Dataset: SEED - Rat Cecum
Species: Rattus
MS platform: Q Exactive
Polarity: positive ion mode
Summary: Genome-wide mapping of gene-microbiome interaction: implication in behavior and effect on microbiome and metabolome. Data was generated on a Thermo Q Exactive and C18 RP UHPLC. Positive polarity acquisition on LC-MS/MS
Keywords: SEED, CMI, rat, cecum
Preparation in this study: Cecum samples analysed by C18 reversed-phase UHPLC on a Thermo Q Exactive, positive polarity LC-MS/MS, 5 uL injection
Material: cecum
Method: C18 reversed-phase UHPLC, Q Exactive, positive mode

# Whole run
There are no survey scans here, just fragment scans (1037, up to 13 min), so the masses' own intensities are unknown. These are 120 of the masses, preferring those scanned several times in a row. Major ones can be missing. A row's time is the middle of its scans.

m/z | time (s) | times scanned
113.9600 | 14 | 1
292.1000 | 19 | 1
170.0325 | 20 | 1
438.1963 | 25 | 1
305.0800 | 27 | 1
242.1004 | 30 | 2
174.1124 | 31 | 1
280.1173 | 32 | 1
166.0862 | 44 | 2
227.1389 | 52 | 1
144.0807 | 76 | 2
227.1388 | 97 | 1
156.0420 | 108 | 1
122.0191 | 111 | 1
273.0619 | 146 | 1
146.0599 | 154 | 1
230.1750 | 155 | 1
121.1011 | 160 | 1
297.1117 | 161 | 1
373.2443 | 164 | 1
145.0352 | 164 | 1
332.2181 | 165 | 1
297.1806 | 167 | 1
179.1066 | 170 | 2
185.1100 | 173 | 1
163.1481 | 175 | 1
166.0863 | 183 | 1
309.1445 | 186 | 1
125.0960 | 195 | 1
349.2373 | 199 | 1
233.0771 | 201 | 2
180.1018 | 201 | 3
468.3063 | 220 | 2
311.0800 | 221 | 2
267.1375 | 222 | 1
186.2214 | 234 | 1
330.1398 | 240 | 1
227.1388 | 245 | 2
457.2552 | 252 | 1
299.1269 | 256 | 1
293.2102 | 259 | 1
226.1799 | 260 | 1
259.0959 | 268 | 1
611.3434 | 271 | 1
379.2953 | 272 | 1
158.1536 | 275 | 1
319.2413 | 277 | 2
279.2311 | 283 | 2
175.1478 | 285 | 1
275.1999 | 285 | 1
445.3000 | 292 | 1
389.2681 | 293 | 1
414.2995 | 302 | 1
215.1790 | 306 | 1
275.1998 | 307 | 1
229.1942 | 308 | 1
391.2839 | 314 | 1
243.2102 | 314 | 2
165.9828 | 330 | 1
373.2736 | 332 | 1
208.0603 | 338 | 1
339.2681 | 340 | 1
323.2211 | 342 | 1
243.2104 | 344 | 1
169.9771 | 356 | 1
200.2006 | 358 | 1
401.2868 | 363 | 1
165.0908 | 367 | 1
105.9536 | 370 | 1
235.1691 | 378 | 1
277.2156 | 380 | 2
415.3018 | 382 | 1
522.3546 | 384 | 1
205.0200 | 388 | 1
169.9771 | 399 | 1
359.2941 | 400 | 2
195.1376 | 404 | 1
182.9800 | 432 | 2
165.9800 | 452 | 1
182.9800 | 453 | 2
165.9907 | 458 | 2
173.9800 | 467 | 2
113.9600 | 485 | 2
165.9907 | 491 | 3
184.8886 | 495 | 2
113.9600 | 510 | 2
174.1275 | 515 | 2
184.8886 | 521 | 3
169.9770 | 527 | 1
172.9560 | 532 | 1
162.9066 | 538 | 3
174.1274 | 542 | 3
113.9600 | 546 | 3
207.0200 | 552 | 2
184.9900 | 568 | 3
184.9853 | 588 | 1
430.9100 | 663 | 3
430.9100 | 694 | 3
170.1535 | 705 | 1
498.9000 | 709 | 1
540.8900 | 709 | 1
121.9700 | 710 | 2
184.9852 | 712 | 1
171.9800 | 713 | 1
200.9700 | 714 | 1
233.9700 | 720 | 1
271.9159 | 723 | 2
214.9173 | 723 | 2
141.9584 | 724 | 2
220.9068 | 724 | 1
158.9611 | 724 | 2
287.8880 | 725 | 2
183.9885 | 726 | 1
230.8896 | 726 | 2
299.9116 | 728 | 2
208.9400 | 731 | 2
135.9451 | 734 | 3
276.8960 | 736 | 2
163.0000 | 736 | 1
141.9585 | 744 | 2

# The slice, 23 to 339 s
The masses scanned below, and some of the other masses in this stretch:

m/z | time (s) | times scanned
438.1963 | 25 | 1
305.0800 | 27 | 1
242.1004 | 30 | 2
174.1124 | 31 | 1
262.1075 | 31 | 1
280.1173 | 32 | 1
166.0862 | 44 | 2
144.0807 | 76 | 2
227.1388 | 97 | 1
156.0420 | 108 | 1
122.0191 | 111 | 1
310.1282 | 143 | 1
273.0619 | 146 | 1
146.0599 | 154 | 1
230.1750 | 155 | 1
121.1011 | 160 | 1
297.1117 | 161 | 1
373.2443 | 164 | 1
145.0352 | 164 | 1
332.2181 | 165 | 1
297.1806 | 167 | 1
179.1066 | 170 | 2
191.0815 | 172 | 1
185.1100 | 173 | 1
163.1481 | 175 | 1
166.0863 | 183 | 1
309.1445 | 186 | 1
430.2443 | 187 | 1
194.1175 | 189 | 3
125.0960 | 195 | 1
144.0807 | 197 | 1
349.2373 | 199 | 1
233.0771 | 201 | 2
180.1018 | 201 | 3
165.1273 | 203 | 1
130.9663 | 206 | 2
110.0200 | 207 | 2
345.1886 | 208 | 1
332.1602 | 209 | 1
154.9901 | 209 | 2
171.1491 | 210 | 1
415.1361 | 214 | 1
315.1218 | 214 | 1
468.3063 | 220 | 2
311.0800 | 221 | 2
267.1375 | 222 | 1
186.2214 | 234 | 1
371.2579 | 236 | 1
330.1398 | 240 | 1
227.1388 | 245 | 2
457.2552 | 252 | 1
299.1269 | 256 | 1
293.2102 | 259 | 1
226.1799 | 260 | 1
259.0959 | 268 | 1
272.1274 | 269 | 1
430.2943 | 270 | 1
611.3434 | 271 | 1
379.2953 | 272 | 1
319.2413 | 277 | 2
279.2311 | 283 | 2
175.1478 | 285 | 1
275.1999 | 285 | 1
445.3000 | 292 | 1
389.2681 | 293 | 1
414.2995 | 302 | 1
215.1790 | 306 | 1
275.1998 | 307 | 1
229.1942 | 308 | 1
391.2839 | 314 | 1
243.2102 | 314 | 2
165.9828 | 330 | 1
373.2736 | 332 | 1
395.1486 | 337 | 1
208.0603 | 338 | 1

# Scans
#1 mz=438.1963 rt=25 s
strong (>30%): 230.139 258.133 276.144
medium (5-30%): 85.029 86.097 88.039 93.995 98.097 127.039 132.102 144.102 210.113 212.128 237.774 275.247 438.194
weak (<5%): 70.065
The ion is C18H32NO11+.
Peak assignments:
  438.194 C18H32NO11+ (precursor)
  276.144 C12H22NO6+ loss of C6H10O5
  258.133 C12H20NO5+ loss of C6H12O6
  230.139 C11H20NO4+
  212.128 C11H18NO3+
  210.113 C11H16NO3+
  144.102 C7H14NO2+
  132.102 C6H14NO2+
  127.039 C6H7O3+
  98.097 C6H12N+
  88.039 C3H6NO2+
  86.097 C5H12N+
  85.029 C4H5O2+
  70.065 C4H8N+

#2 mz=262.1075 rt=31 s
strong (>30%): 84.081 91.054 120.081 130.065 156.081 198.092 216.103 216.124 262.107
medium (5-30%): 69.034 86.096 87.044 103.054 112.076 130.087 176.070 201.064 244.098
The ion is C14H16NO4+.
Peak assignments:
  262.107 C14H16NO4+ (precursor)
  198.092 C13H12NO+ loss of CH2O2 + H2O
  176.070 C10H10NO2+ loss of C4H6O2
  156.081 C11H10N+ loss of C3H6O4
  130.087 C6H12NO2+ loss of C8H4O2
  130.065 C9H8N+ loss of C5H8O4
  120.081 C8H10N+ loss of C6H6O4
  112.076 C6H10NO+ loss of C8H6O3
  103.054 C8H7+ loss of C6H9NO4
  91.054 C7H7+ loss of C7H9NO4
  87.044 C4H7O2+ loss of C10H9NO2
  84.081 C5H10N+ loss of C9H6O4
  69.034 C4H5O+ loss of C10H11NO3

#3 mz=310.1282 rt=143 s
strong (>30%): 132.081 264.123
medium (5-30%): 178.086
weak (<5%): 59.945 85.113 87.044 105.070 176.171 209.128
Formula only (level 4): C15H19NO6, [M+H]+.
Peak assignments:
  264.123 C14H18NO4+ loss of CH2O2
  178.086 C10H12NO2+ loss of C5H8O4
  132.081 C9H10N+ loss of C6H10O6
  87.044 C4H7O2+

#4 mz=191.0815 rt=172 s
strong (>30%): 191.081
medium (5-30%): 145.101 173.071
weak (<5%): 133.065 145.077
The ion is C10H11N2O2+. Possibly formed in the source.
Peak assignments:
  191.081 C10H11N2O2+ (precursor)
  173.071 C10H9N2O+ loss of H2O
  145.077 C9H9N2+ loss of CH2O2
  133.065 C9H9O+ loss of CH2N2O

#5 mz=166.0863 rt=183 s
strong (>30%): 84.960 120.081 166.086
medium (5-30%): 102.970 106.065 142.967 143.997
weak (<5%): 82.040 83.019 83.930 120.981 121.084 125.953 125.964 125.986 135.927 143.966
The ion is C9H12NO2+.

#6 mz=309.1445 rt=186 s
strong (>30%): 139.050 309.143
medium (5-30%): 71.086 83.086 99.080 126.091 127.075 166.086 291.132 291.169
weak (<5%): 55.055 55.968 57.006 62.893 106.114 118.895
Likely formula C15H20N2O5 ([M+H]+, ion C15H21N2O5+). This scan alone may not settle the call.
Peak assignments:
  309.143 C15H21N2O5+ (precursor)
  166.086 C9H12NO2+ loss of C6H9NO3
  139.050 C6H7N2O2+ loss of C9H14O3
  127.075 C7H11O2+ loss of C8H10N2O3
  126.091 C7H12NO+ loss of C8H9NO4
  99.080 C6H11O+
  83.086 C6H11+
  71.086 C5H11+
  55.055 C4H7+

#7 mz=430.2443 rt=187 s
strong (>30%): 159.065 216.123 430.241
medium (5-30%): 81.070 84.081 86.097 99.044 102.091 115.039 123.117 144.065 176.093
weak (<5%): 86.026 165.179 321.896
Likely COC(=O)CCC(=O)OCCN1C(C)(C)CC(OC(=O)CCC(=O)OC)CC1(C)C (C21H35NO8, [M+H]+).
Possible structures for C21H35NO8 [M+H]+ (probability):
  COC(=O)CCC(=O)OCCN1C(C)(C)CC(OC(=O)CCC(=O)OC)CC1(C)C (0.77)
  other (0.23)
Peak assignments:
  430.241 C21H36NO8+ (precursor)
  216.123 C10H18NO4+
  159.065 C7H11O4+ (*CCOC(=O)CCC(=O)OC)
  144.065 C6H10NO3+
  123.117 C9H15+
  115.039 C5H7O3+ (*C(=O)CCC(=O)OC)
  102.091 C5H12NO+
  99.044 C5H7O2+
  86.097 C5H12N+
  84.081 C5H10N+ tetrahydropyridinium (piperidine type)
  81.070 C6H9+

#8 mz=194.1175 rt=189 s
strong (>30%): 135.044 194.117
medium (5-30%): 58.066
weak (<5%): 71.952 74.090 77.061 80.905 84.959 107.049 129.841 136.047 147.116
Tentatively (4-carboxyphenyl)methyl-trimethylazanium, C[N+](C)(C)Cc1ccc(C(=O)O)cc1 (C11H16NO2, [M]+).
Possible structures for C11H16NO2 [M]+ (probability):
  (4-carboxyphenyl)methyl-trimethylazanium, C[N+](C)(C)Cc1ccc(C(=O)O)cc1 (0.57)
  (3-carboxyphenyl)methyl-trimethylazanium, C[N+](C)(C)Cc1cccc(C(=O)O)c1 (0.06)
  other (0.37)
Peak assignments:
  194.117 C11H16NO2+ (precursor)
  135.044 C8H7O2+ loss of C3H9N
  107.049 C7H7O+ loss of C4H9NO
  58.066 C3H8N+ loss of C8H8O2

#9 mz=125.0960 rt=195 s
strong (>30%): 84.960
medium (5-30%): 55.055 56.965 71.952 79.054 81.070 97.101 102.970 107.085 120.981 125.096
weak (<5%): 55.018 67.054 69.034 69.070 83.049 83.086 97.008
Likely formula C8H12O ([M+H]+, ion C8H13O+). Much of the strong signal is not assigned to this ion.

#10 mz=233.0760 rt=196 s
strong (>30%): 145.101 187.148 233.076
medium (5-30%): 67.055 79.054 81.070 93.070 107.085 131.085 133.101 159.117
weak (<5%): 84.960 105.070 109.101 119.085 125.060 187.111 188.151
By mass alone: 133.101 C10H13+, 131.085 C10H11+, 107.085 C8H11+, 93.070 C7H9+, 81.070 C6H9+, 79.054 C6H7+, 67.055 C5H7+. No formula scored well. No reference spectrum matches.

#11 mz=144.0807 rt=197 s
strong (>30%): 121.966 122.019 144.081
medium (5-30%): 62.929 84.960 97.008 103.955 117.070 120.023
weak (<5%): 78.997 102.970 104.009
The ion is C10H10N+. Possibly formed in the source. Much of the strong signal is not assigned to this ion.

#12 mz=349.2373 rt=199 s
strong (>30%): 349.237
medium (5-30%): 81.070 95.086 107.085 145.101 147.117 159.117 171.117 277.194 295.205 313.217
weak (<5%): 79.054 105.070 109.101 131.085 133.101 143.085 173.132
[M+H]+ of C21H32O4; a weak lead is Alfadolone, CC12CC(=O)C3C(CCC4CC(O)CCC43C)C1CCC2C(=O)CO or something close to it.
Possible structures for C21H32O4 [M+H]+ (probability):
  Alfadolone, CC12CC(=O)C3C(CCC4CC(O)CCC43C)C1CCC2C(=O)CO (0.32)
  CC1(O)CCC2C(CCC3C2C(=O)CC2(C)C(C(=O)CO)CCC32)C1 (0.07)
  CC12CC(=O)C3C(CCC4CC(O)CCC43C)C1CCC2CC(=O)O (0.07)
  CC(=O)C1CCC2C3CCC4CC(O)C(O)CC4(C)C3C(=O)CC12C (0.05)
  other (0.49)
Peak assignments:
  349.237 C21H33O4+ (precursor)
  313.217 C21H29O2+ loss of 2 H2O
  295.205 C21H27O+ loss of 3 H2O
  277.194 C21H25+
  173.132 C13H17+ loss of C8H16O4
  171.117 C13H15+ loss of C8H18O4
  159.117 C12H15+ loss of C9H18O4
  147.117 C11H15+
  145.101 C11H13+
  143.085 C11H11+
  133.101 C10H13+
  131.085 C10H11+
  109.101 C8H13+
  107.085 C8H11+
  105.070 C8H9+
  95.086 C7H11+
  81.070 C6H9+
  79.054 C6H7+

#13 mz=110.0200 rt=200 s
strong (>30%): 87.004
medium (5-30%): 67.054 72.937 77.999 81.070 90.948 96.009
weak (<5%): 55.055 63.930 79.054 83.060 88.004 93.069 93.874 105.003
Likely inorganic or metal-containing ion. This scan alone may not settle the call.

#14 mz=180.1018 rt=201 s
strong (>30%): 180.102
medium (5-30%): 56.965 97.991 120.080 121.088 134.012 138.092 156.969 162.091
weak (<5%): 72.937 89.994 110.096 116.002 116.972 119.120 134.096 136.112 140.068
The ion is C10H14NO2+. This scan alone may not settle the call.
Peak assignments:
  180.102 C10H14NO2+ (precursor)
  162.091 C10H12NO+ loss of H2O
  138.092 C8H12NO+ loss of C2H2O
  136.112 C9H14N+ loss of CO2
  134.096 C9H12N+ loss of CH2O2
  121.088 C8H11N+•
  120.080 C8H10N+ loss of C2H4O2
  110.096 C7H12N+ loss of C3H2O2

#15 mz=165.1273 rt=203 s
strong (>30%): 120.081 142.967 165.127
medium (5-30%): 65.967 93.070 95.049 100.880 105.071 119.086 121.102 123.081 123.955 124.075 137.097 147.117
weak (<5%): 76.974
Mass differences fit H2O to 147.117, C2H6O to 119.086. By mass alone: 147.117 C11H15+, 121.102 C9H13+, 120.081 C8H10N+, 119.086 C9H11+, 95.049 C6H7O+, 93.070 C7H9+. Often a marker: 120.081 (phenylalanine immonium); isomers are possible. No formula scored well. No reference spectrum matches.

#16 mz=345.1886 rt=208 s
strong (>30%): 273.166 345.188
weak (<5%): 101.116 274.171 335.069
Likely formula C15H30O7 ([M+Na]+, ion C15H30NaO7+). This scan alone may not settle the call.
Possible structures for C15H30O7 [M+Na]+ (probability):
  CCCCOCCOCCOCCOCCOCCC(=O)O (0.21)
  CC(O)COC(C)COC(C)COC(C)COCCC(=O)O (0.06)
  CC(O)COC(C)COC(C)COC(C)COC(C)C(=O)O (in silico) (0.05)
  other (0.68)
Peak assignments:
  345.188 C15H30NaO7+ (precursor)
  273.166 C12H26NaO5+ loss of C3H4O2

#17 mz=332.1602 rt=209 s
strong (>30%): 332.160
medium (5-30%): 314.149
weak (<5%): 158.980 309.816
Ion formula probably C17H22N3O4+.
Possible structures for C17H21N3O4 [M+H]+ (probability):
  Nc1ccc(C(O)CNCCOc2ccc(CC(=O)O)cc2)cn1 (0.25)
  other (0.75)
Peak assignments:
  332.160 C17H22N3O4+ (precursor)
  314.149 C17H20N3O3+ loss of H2O

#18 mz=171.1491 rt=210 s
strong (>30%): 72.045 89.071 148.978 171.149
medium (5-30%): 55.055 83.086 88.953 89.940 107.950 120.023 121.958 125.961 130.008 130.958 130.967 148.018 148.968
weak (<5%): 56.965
Ion formula probably C9H19N2O+.

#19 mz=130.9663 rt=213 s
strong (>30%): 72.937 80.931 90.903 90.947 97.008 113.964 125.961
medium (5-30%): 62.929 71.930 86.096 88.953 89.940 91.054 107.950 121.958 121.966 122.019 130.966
Likely inorganic or metal-containing ion.

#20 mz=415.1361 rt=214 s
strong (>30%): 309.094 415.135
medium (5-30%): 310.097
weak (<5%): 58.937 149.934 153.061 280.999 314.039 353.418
Ion formula probably C20H24NaO8+.
Peak assignments:
  415.135 C20H24NaO8+ (precursor)
  309.094 C13H18NaO7+ loss of C7H6O

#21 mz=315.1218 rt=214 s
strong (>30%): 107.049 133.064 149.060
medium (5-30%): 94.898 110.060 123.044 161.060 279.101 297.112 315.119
Likely formula C18H18O5 ([M+H]+, ion C18H19O5+).
Possible structures for C18H18O5 [M+H]+ (probability):
  4-Hydroxyenterolactone, O=C1OCC(Cc2cccc(O)c2)C1Cc1ccc(O)c(O)c1 (0.23)
  4'-Hydroxyenterolactone, O=C1OCC(Cc2ccc(O)c(O)c2)C1Cc1cccc(O)c1 (0.20)
  5-Hydroxyenterolactone, O=C1OCC(Cc2cccc(O)c2)C1Cc1cc(O)cc(O)c1 (0.06)
  2'-Hydroxyenterolactone, O=C1OCC(Cc2cccc(O)c2O)C1Cc1cccc(O)c1 (0.05)
  other (0.46)
Peak assignments:
  315.119 C18H19O5+ (precursor)
  297.112 C18H17O4+ loss of H2O
  279.101 C18H15O3+ loss of 2 H2O
  161.060 C10H9O2+ loss of C8H10O3
  149.060 C9H9O2+ loss of C9H10O3
  133.064 C9H9O+ loss of C9H10O4
  123.044 C7H7O2+ loss of C11H12O3
  107.049 C7H7O+

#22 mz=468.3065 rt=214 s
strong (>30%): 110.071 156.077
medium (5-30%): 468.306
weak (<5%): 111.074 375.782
The ion is C24H42N3O6+. Likely class: Carboxylic acids and derivatives. This scan alone may not settle the call.
Peak assignments:
  468.306 C24H42N3O6+ (precursor)
  156.077 C6H10N3O2+
  110.071 C5H8N3+

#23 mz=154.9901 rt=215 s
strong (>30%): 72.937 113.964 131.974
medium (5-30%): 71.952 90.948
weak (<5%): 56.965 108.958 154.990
Likely inorganic or metal-containing ion.

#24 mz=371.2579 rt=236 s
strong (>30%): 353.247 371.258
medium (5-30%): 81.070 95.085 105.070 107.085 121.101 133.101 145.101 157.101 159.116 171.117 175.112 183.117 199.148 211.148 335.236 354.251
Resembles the [M+H-H2O]+ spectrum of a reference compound (CC(CCC(=O)O)C1CCC2C3CC(=O)C4CC(O)CCC4(C)C3CCC12C, m/z 373.2737); the precursor differs by -H2. Ion formula C24H35O3+. The link is tentative.
Peak assignments:
  371.258 C24H35O3+ (precursor)
  353.247 C24H33O2+ loss of H2O
  335.236 C24H31O+ loss of 2 H2O
  211.148 C16H19+ loss of C8H16O3
  199.148 C15H19+ loss of C9H16O3
  183.117 C14H15+ loss of C10H20O3
  175.112 C12H15O+ loss of C12H20O2
  171.117 C13H15+
  159.116 C12H15+
  157.101 C12H13+
  145.101 C11H13+
  133.101 C10H13+
  121.101 C9H13+
  107.085 C8H11+
  105.070 C8H9+
  95.085 C7H11+

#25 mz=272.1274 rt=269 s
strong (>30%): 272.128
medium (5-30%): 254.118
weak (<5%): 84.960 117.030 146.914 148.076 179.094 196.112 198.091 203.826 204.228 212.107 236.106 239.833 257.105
The ion is C16H18NO3+.
Peak assignments:
  272.128 C16H18NO3+ (precursor)
  257.105 C15H15NO3+•
  254.118 C16H16NO2+ loss of H2O
  236.106 C16H14NO+ loss of 2 H2O
  212.107 C14H14NO+ loss of C2H4O2
  198.091 C13H12NO+ loss of C3H6O2
  196.112 C14H14N+ loss of C2H4O3
  179.094 C10H13NO2+•
  148.076 C9H10NO+ loss of C7H8O2

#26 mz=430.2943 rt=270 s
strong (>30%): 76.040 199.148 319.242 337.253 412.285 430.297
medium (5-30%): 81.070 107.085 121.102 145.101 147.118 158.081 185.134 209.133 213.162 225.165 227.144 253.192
The ion is C26H40NO4+.
Peak assignments:
  430.297 C26H40NO4+ (precursor)
  412.285 C26H38NO3+ loss of H2O
  337.253 C24H33O+ loss of C2H7NO3
  319.242 C24H31+
  209.133 C16H17+
  199.148 C15H19+
  158.081 C7H12NO3+
  147.118 C11H15+
  145.101 C11H13+
  121.102 C9H13+
  107.085 C8H11+
  81.070 C6H9+
  76.040 C2H6NO2+

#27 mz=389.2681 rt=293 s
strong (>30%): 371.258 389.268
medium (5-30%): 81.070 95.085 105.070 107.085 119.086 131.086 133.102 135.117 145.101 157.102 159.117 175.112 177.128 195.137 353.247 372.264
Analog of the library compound (COC(=O)CCC(C)C1CCC2C3CC(=O)C4CC(O)CCC4(C)C3CCC12C); mass difference -16.0313, -CH4. Likely C24H36O4, observed as [M+H]+. The formula is firmer than the structure.
Peak assignments:
  389.268 C24H37O4+ (precursor)
  371.258 C24H35O3+ loss of H2O
  353.247 C24H33O2+ loss of 2 H2O
  177.128 C12H17O+
  175.112 C12H15O+
  159.117 C12H15+
  157.102 C12H13+
  145.101 C11H13+
  135.117 C10H15+
  133.102 C10H13+
  131.086 C10H11+
  119.086 C9H11+
  107.085 C8H11+
  105.070 C8H9+
  95.085 C7H11+
  81.070 C6H9+

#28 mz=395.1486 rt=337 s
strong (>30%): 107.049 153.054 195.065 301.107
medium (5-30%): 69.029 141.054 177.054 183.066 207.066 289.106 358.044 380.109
The ion is C23H23O6+. Likely class: Diarylheptanoids.
Peak assignments:
  301.107 C17H17O5+ loss of C6H6O
  289.106 C16H17O5+ loss of C7H6O
  207.066 C11H11O4+ loss of C12H12O2
  195.065 C10H11O4+
  183.066 C9H11O4+
  177.054 C10H9O3+
  153.054 C8H9O3+
  141.054 C7H9O3+
  107.049 C7H7O+

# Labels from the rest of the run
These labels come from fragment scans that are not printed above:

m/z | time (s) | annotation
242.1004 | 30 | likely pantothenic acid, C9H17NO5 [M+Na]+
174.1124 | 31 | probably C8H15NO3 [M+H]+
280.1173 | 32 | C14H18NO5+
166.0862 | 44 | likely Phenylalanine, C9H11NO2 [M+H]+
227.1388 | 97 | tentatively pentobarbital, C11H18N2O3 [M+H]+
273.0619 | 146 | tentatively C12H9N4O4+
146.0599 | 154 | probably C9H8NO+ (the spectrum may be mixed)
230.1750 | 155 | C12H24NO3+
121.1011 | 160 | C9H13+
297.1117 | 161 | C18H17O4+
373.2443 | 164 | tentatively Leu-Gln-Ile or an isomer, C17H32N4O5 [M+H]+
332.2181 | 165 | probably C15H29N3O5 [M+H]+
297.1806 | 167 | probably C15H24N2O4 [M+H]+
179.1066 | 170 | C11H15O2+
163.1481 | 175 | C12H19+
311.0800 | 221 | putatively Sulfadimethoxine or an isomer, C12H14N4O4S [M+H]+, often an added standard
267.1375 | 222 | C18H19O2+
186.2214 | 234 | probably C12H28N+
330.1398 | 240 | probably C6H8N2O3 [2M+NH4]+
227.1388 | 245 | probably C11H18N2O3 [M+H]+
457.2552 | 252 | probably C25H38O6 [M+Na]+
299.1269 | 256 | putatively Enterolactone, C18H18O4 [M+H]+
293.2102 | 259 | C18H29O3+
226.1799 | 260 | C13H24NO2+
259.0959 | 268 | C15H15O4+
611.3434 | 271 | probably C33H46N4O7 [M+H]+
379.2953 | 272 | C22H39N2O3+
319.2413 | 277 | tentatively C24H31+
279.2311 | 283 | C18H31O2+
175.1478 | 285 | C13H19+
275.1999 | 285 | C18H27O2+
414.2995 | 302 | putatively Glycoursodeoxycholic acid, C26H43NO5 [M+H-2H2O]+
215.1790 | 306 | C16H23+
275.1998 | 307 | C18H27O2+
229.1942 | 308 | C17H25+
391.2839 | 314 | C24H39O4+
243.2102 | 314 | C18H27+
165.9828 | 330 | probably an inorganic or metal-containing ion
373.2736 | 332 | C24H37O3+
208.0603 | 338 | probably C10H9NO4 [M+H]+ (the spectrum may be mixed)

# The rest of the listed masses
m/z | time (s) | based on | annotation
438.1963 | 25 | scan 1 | C18H32NO11+
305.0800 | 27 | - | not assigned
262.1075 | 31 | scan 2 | C14H16NO4+
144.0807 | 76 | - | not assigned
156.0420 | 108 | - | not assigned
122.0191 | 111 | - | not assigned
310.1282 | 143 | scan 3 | probably C15H19NO6 [M+H]+
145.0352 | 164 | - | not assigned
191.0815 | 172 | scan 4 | C10H11N2O2+
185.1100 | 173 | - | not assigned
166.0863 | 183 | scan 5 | probably C9H12NO2+
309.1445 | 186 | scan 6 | probably C15H20N2O5 [M+H]+
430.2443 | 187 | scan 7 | likely COC(=O)CCC(=O)OCCN1C(C)(C)CC(OC(=O)CCC(=O)OC)CC1(C)C, C21H35NO8 [M+H]+, usually a lab contaminant
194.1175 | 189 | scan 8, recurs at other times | tentatively (4-carboxyphenyl)methyl-trimethylazanium, C11H16NO2 [M]+, usually a lab contaminant (perhaps background, or a peak's tail)
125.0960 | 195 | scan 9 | probably C8H12O [M+H]+ (the spectrum may be mixed)
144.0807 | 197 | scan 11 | probably C10H10N+ (the spectrum may be mixed)
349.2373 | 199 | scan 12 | tentatively Alfadolone or an isomer, C21H32O4 [M+H]+
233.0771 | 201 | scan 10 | not assigned
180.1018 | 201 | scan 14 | probably C10H14NO2+
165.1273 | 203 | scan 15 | not assigned
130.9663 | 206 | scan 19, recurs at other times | probably an inorganic or metal-containing ion (perhaps background, or a peak's tail)
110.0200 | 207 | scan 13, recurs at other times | probably an inorganic or metal-containing ion (perhaps background, or a peak's tail)
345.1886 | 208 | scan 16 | probably C15H30O7 [M+Na]+
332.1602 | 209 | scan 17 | tentatively C17H22N3O4+
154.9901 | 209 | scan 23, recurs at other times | probably an inorganic or metal-containing ion (perhaps background, or a peak's tail)
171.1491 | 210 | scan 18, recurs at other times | tentatively C9H19N2O+ (perhaps background, or a peak's tail)
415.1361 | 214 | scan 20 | tentatively C20H24NaO8+
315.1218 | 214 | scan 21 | probably C18H18O5 [M+H]+
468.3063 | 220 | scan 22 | probably C24H42N3O6+
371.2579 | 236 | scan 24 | C24H35O3+
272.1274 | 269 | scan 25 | C16H18NO3+
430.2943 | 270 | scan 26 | C26H40NO4+
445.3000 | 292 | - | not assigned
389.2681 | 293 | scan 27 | probably C24H36O4 [M+H]+
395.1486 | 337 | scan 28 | C23H23O6+